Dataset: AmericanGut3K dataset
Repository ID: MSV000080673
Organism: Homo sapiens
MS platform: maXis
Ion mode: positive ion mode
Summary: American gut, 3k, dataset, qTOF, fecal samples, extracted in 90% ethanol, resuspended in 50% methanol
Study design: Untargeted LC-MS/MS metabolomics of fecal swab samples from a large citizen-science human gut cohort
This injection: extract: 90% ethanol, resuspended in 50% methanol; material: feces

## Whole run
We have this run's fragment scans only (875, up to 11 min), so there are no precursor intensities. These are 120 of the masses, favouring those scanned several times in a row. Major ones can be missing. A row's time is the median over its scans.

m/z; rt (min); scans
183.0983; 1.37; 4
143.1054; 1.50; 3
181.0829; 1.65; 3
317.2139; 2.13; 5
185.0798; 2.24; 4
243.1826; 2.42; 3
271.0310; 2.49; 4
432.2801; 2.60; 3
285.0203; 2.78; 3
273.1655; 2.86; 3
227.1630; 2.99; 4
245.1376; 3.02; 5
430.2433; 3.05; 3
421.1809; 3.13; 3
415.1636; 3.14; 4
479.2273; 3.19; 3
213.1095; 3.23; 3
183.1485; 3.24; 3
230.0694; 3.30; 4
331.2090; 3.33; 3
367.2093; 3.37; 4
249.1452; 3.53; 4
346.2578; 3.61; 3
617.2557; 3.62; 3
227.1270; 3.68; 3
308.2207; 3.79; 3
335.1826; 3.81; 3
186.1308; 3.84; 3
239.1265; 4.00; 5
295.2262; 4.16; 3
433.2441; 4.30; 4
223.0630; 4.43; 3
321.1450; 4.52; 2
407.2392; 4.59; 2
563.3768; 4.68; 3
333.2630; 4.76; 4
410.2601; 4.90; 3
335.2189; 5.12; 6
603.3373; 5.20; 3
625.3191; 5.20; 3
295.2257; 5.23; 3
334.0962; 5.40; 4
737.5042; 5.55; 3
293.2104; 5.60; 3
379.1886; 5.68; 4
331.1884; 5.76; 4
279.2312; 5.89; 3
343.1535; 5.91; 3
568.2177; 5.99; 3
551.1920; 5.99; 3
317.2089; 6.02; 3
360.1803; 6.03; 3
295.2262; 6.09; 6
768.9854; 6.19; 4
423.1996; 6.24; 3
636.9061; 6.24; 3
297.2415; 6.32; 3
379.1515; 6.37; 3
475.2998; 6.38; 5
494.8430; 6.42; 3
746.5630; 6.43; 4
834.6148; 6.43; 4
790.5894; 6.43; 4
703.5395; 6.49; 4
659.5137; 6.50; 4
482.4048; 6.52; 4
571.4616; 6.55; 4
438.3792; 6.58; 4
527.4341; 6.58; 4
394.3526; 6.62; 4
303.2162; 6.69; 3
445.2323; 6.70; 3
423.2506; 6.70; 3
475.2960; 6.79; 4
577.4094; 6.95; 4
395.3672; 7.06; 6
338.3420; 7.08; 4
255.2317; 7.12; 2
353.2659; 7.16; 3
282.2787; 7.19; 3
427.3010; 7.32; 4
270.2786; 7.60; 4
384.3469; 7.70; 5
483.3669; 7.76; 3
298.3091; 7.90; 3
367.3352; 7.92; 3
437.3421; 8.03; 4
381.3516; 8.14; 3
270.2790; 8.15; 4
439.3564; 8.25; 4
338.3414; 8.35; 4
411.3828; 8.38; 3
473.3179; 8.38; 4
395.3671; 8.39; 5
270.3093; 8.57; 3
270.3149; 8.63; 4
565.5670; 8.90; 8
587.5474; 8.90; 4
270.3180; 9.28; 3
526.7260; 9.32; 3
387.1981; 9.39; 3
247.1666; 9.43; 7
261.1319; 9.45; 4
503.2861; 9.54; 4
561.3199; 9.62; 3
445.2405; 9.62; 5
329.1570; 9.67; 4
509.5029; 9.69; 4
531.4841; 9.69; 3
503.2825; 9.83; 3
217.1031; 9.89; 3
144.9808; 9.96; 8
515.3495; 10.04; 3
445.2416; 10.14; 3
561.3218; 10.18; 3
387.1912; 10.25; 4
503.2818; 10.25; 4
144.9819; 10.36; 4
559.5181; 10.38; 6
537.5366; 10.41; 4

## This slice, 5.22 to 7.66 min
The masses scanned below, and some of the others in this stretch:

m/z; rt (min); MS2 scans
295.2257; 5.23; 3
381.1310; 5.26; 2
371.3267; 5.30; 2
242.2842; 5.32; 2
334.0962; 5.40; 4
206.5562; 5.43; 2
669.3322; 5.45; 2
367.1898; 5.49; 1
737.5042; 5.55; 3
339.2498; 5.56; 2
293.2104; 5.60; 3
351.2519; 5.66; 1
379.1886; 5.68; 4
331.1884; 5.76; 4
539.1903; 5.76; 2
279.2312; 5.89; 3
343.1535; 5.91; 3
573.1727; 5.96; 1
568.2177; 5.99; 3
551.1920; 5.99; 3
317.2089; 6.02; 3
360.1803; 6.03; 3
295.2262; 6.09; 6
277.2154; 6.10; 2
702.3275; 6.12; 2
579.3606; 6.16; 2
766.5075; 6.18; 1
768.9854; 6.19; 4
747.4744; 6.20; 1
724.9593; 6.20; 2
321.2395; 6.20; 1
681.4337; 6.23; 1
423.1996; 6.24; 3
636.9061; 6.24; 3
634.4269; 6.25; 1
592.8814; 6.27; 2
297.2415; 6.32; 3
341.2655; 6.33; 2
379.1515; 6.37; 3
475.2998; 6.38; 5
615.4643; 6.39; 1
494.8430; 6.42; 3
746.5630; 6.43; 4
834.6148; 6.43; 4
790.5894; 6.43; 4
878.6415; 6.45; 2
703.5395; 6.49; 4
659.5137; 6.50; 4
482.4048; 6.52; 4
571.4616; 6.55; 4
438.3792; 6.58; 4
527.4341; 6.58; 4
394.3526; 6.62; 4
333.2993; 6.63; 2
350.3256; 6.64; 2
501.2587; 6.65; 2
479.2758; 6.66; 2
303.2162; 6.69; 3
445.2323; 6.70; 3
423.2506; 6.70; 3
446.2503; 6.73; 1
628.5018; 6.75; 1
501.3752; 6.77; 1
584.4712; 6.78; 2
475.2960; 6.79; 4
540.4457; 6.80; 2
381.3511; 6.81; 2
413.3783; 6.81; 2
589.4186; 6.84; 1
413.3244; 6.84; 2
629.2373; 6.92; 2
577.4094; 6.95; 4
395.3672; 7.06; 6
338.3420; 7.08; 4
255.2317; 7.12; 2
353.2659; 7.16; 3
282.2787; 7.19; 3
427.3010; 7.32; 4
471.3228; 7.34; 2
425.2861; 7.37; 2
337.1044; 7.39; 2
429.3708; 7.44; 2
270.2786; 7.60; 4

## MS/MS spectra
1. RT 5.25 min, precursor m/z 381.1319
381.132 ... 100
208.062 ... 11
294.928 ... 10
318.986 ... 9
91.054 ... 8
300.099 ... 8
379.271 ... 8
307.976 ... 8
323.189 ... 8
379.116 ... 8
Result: Ion formula probably C20H22NaO6+. This scan alone may not settle the call.

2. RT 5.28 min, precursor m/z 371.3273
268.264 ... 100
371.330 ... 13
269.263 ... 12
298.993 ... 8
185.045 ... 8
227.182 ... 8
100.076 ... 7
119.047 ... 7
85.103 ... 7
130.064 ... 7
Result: Fragment formulas: 268.264 C17H34NO+, 130.064 C9H8N+, 100.076 C5H10NO+. Composition C21H43N2O3+; not identified further. Confidence 0.96.

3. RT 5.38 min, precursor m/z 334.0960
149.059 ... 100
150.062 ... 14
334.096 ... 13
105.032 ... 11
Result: No confident formula. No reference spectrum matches.

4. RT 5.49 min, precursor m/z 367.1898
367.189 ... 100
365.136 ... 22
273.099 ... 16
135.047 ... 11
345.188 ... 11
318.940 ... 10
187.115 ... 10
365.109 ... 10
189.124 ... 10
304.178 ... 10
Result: No confident formula. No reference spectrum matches.

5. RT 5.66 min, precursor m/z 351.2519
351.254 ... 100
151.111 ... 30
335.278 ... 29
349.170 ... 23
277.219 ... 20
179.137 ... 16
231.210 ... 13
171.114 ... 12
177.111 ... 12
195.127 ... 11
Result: Fragment formulas: 231.210 C17H27+, 151.111 C10H15O+. Ion formula probably C21H35O4+.

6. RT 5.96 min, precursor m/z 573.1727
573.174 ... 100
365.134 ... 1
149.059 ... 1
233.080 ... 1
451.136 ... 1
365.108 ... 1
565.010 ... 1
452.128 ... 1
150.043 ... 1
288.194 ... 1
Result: Composition C30H30NaO10+; not identified further. Another ion of the same compound would help confirm this.

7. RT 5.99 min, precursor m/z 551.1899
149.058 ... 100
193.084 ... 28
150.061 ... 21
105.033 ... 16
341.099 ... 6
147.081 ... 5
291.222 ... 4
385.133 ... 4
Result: Composition C30H31O10+; not identified further. Another ion of the same compound would help confirm this. Much of the strong signal is not assigned to this ion.

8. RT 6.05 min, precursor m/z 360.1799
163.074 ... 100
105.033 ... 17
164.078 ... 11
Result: Fragment formulas: 163.074 C10H11O2+, 105.033 C7H5O+. [M+NH4]+ of C20H22O5; best candidate, uncertain: Di(propylene glycol) dibenzoate, CC(COCC(C)OC(=O)c1ccccc1)OC(=O)c1ccccc1. Confidence 0.63. Class: Benzene and substituted derivatives.
Ranked candidates for C20H22O5 [M+NH4]+:
0.63 Di(propylene glycol) dibenzoate, CC(COCC(C)OC(=O)c1ccccc1)OC(=O)c1ccccc1
0.14 2-(2-benzoyloxypropoxy)propyl benzoate, CC(COC(=O)c1ccccc1)OCC(C)OC(=O)c1ccccc1
0.06 2-(1-benzoyloxypropan-2-yloxy)propyl benzoate, CC(COC(=O)c1ccccc1)OC(C)COC(=O)c1ccccc1
0.04 3-(3-benzoyloxypropoxy)propyl benzoate, O=C(OCCCOCCCOC(=O)c1ccccc1)c1ccccc1
0.13 something else

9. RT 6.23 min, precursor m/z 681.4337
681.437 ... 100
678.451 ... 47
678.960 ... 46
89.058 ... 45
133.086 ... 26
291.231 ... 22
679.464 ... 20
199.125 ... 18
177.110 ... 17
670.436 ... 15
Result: No confident formula. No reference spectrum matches.

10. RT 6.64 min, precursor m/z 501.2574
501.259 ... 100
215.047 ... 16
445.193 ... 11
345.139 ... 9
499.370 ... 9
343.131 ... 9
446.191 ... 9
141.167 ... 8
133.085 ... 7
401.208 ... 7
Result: Mass differences fit C4H8 to 445.193. No confident formula. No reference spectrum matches.

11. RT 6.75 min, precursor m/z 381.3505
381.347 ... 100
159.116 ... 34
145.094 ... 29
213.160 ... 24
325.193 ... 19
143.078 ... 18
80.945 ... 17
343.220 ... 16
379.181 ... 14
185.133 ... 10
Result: Small ions: 159.116 C12H15+. No confident formula. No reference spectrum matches.

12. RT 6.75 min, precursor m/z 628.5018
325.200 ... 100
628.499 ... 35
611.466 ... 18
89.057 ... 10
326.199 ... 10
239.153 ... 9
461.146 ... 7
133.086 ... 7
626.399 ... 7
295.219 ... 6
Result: Ion C32H70NO10+, likely [M+NH4]+ of C32H66O10; structure open. This scan alone may not settle the call. Confidence 0.70.
Ranked candidates for C32H66O10 [M+NH4]+:
0.30 CCCCCCCCCCCCCCOCCOCCOCCOCCOCCOCCOCCOCCOCCO
0.70 something else

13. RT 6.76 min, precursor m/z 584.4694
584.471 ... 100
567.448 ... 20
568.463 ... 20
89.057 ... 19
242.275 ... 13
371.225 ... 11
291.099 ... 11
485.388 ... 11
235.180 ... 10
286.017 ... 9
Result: Composition C30H66NO9+; not identified further. This scan alone may not settle the call.

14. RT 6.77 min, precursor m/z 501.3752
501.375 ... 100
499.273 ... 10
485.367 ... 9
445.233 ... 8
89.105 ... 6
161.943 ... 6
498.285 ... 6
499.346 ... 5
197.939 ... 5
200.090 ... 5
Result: Ion formula probably C26H54NaO7+. Another ion of the same compound would help confirm this.

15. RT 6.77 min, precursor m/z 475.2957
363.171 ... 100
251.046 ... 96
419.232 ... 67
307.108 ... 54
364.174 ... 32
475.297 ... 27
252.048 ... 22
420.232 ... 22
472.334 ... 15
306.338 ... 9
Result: Mass differences fit C4H8 to 419.232. Fragments: 419.232 C24H36O4P+, 363.171 C20H28O4P+, 307.108 C16H20O4P+, 251.046 C12H12O4P+. Ion C28H44O4P+, likely [M+H]+ of C28H43O4P; structure open. Confidence 0.87. Class: Organic phosphoric acids and derivatives.

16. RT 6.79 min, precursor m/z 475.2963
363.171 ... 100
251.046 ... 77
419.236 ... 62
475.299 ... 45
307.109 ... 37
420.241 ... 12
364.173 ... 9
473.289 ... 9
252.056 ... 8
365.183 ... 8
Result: Assigned product ions: 363.171 C20H28O4P+, 251.046 C12H12O4P+. Ion C28H44O4P+, likely [M+H]+ of C28H43O4P; structure open. Confidence 0.85. Class: Organic phosphoric acids and derivatives.

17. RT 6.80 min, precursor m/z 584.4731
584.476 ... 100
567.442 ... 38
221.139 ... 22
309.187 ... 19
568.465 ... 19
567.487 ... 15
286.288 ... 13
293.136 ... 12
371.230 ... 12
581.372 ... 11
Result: Fragment formulas: 567.442 C30H63O9+, 221.139 C10H21O5+. Ion formula probably C30H66NO9+.

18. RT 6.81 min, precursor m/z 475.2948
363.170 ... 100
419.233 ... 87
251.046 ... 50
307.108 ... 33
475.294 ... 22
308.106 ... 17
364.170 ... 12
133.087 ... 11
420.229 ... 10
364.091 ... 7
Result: Mass differences fit C4H8 to 419.233. Ion C28H44O4P+, likely [M+H]+ of C28H43O4P; structure open. This scan alone may not settle the call. Confidence 0.79.

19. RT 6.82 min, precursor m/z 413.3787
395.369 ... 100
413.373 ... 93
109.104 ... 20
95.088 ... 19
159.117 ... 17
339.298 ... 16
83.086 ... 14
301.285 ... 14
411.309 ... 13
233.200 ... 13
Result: Mass differences fit H2O to 395.369. Fragments: 395.369 C29H47+, 159.117 C12H15+. Ion formula probably C29H49O+.

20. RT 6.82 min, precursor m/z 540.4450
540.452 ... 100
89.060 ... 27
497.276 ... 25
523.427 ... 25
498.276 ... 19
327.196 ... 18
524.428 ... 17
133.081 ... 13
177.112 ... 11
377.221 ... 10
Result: Small ions: 89.060 C4H9O2+. No confident formula. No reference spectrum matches.

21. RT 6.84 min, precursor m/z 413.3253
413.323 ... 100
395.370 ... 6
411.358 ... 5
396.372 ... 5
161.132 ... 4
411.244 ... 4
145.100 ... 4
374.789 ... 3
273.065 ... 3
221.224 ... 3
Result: Ion formula probably C24H45O5+. This scan alone may not settle the call.

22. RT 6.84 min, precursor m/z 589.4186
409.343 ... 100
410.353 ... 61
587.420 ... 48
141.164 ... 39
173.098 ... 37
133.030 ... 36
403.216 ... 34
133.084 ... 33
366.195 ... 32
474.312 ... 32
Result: Small ions: 141.164 C10H21+. No confident formula. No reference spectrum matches.

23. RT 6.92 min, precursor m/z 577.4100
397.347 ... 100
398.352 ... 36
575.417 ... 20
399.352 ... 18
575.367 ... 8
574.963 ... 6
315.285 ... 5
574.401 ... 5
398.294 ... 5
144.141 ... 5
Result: Mass differences fit C6H12O6 to 397.347. Ion formula probably C34H57O7+. Confidence 0.60.
Ranked candidates for C34H56O7 [M+H]+:
0.09 CC(C)C(C)CCC(C)C1CCC2C3CC=C4CC(OC5OC(CO)C(O)C(O)C5O)CCC4(C)C3C(=O)CC12C
0.08 CC1CCC2(CC3CC4C5CCC6CC(OC7OC(CO)C(O)C(O)C7O)CCC6(C)C5CCC4(C)C3C2C)OC1
0.83 something else

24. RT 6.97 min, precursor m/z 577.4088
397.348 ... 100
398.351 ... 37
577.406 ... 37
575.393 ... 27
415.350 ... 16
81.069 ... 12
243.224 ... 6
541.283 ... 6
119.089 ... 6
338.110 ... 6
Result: Fragment formulas: 397.348 C28H45O+, 81.069 C6H9+. Ion formula probably C34H57O7+. Confidence 0.81. Class: Steroids and steroid derivatives.
Ranked candidates for C34H56O7 [M+H]+:
0.10 CC1CCC2(CC3CC4C5CCC6CC(OC7OC(CO)C(O)C(O)C7O)CCC6(C)C5CCC4(C)C3C2C)OC1
0.09 CC(C)C(C)CCC(C)C1CCC2C3CC=C4CC(OC5OC(CO)C(O)C(O)C5O)CCC4(C)C3C(=O)CC12C
0.81 something else

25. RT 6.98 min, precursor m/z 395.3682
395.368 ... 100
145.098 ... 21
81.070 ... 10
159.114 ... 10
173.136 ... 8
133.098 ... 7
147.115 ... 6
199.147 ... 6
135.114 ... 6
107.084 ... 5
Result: Ion formula probably C29H47+. This scan alone may not settle the call.

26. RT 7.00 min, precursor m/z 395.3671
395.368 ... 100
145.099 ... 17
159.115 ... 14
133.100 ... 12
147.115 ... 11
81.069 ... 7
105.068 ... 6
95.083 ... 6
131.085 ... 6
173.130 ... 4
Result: Ion formula probably C29H47+. This scan alone may not settle the call.

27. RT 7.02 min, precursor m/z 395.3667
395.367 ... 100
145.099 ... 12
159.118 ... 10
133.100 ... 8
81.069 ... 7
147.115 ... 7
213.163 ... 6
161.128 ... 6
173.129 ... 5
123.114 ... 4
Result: Ion formula probably C29H47+. This scan alone may not settle the call.

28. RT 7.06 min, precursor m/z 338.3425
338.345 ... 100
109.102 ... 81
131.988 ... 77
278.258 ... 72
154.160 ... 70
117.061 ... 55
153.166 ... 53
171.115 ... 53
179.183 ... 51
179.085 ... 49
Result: Ion formula probably C22H44NO+. This scan alone may not settle the call.

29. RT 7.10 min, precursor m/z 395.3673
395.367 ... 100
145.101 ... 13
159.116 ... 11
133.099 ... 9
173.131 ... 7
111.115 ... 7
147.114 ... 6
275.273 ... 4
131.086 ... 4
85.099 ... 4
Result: Ion formula probably C29H47+. This scan alone may not settle the call.

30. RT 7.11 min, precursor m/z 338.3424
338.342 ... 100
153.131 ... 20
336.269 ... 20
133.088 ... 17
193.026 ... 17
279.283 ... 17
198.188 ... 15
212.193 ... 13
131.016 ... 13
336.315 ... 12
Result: Composition C22H44NO+; not identified further. This scan alone may not settle the call.

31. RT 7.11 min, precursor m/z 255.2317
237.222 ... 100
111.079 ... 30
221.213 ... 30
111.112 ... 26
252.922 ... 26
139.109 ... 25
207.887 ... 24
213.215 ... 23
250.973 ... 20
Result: Mass differences fit H2O to 237.222. Ion C16H31O2+, likely [M+H]+ of C16H30O2; structure open. Much of the strong signal is not assigned to this ion.

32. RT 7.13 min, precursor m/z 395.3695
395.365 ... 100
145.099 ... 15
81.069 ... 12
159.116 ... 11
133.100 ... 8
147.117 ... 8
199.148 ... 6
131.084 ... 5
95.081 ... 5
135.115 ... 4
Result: Ion formula probably C29H47+. This scan alone may not settle the call.

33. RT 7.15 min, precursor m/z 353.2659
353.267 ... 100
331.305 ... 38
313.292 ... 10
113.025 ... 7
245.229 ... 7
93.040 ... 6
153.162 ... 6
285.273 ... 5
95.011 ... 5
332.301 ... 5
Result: Composition C19H38NaO4+; not identified further. Another ion of the same compound would help confirm this.

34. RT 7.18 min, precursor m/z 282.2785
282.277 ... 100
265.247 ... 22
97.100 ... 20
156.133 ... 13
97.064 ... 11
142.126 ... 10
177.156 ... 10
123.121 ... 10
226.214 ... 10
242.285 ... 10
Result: Ion formula probably C18H36NO+.

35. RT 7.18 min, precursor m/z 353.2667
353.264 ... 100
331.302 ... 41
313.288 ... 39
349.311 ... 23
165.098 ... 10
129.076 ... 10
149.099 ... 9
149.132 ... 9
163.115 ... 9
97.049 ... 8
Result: Ion formula probably C19H38NaO4+. Another ion of the same compound would help confirm this. Much of the strong signal is not assigned to this ion.

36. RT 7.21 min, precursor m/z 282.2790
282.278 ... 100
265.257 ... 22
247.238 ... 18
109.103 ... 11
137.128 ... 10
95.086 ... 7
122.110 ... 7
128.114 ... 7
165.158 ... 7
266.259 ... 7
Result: Composition C18H36NO+; not identified further.

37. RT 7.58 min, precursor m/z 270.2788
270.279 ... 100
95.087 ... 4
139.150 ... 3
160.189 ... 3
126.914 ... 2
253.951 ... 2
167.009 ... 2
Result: Ion formula probably C17H36NO+. This scan alone may not settle the call.

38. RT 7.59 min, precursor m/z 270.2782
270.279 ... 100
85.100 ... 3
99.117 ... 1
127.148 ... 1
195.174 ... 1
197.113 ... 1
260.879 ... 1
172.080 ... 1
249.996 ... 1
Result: Assigned ions: 127.148 C9H19+, 99.117 C7H15+. Ion formula probably C17H36NO+.

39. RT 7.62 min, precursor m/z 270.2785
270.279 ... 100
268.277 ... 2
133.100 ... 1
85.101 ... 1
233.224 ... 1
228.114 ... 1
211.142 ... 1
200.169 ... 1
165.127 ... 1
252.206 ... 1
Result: Composition C17H36NO+; not identified further. This scan alone may not settle the call.

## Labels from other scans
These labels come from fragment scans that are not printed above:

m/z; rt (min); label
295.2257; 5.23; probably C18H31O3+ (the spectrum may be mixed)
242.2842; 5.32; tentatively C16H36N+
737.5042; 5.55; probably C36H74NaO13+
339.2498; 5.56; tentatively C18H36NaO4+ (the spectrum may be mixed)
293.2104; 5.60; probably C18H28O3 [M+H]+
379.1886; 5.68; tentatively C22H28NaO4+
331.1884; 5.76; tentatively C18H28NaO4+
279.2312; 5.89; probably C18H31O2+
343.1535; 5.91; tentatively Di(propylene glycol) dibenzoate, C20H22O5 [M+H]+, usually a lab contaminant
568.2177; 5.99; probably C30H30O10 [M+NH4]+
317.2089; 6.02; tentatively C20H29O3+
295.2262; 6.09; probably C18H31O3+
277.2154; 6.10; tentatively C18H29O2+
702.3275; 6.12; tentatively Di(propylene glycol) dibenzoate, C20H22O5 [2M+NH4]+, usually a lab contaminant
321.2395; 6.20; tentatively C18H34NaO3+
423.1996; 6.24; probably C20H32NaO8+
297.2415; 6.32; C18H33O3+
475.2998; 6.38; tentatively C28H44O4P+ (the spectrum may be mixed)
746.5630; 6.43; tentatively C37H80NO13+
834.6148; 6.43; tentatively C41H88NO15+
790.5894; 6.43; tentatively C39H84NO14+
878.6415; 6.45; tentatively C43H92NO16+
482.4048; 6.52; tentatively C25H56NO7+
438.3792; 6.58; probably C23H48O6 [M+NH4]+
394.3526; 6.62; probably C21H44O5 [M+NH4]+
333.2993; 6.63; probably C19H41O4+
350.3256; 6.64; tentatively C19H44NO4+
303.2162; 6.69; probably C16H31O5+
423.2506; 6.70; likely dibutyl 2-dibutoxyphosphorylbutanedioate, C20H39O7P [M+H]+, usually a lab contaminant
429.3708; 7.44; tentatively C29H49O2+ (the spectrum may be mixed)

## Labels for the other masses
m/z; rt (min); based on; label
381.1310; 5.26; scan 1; tentatively C20H22NaO6+
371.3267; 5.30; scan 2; C21H43N2O3+
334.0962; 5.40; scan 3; unassigned
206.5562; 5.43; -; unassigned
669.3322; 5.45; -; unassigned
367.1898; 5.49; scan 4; unassigned
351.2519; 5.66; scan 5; tentatively C21H35O4+
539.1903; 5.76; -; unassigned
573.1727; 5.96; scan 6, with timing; probably [M+Na]+ of the molecule that gives 568.2177 (C30H30O10)
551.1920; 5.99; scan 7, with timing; probably [M+H]+ of the molecule that gives 568.2177 (C30H30O10)
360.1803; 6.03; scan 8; tentatively Di(propylene glycol) dibenzoate, C20H22O5 [M+NH4]+, usually a lab contaminant
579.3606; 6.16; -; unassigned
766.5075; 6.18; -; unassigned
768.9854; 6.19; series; likely an ethoxylated polymer, in a series 44.026 Da apart in neutral mass
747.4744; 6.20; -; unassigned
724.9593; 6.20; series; likely an ethoxylated polymer, in a series 44.026 Da apart in neutral mass
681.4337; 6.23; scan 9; unassigned
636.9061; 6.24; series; likely an ethoxylated polymer, in a series 44.026 Da apart in neutral mass
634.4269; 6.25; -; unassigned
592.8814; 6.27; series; likely an ethoxylated polymer, in a series 44.026 Da apart in neutral mass
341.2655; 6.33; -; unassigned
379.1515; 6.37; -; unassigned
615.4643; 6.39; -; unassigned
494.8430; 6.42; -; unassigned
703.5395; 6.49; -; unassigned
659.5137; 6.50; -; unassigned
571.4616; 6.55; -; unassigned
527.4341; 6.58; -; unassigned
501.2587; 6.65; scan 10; unassigned
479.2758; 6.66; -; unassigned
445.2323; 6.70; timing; probably [M+Na]+ of the molecule that gives 423.2506 (likely dibutyl 2-dibutoxyphosphorylbutanedioate), usually a lab contaminant
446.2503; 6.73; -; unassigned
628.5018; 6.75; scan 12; probably C32H66O10 [M+NH4]+
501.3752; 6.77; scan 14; tentatively C26H54NaO7+
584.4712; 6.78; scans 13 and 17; probably C30H66NO9+
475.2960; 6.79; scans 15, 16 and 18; probably C28H43O4P [M+H]+
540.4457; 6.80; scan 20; unassigned
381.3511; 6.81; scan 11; unassigned
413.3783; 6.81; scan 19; tentatively C29H49O+
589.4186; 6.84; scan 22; unassigned
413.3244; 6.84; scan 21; tentatively C24H45O5+
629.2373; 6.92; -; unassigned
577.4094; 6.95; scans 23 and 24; tentatively C34H57O7+
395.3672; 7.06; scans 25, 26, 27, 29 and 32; tentatively C29H47+
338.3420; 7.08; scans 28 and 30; tentatively C22H44NO+
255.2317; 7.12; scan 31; probably C16H30O2 [M+H]+ (the spectrum may be mixed)
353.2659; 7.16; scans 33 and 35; probably C19H38NaO4+
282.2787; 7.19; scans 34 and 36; tentatively C18H36NO+
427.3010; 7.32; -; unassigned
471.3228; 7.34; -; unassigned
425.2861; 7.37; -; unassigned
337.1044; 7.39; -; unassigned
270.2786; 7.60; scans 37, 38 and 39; tentatively C17H36NO+

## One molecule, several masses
- At 5.99 min, 3 masses probably come from one molecule, C30H30O10: 568.2177 [M+NH4]+, 551.1920 [M+H]+ and 573.1727 [M+Na]+.
- At 6.70 min, 2 masses probably come from one molecule, likely dibutyl 2-dibutoxyphosphorylbutanedioate (C20H39O7P), usually a lab contaminant: 423.2506 [M+H]+ and 445.2323 [M+Na]+.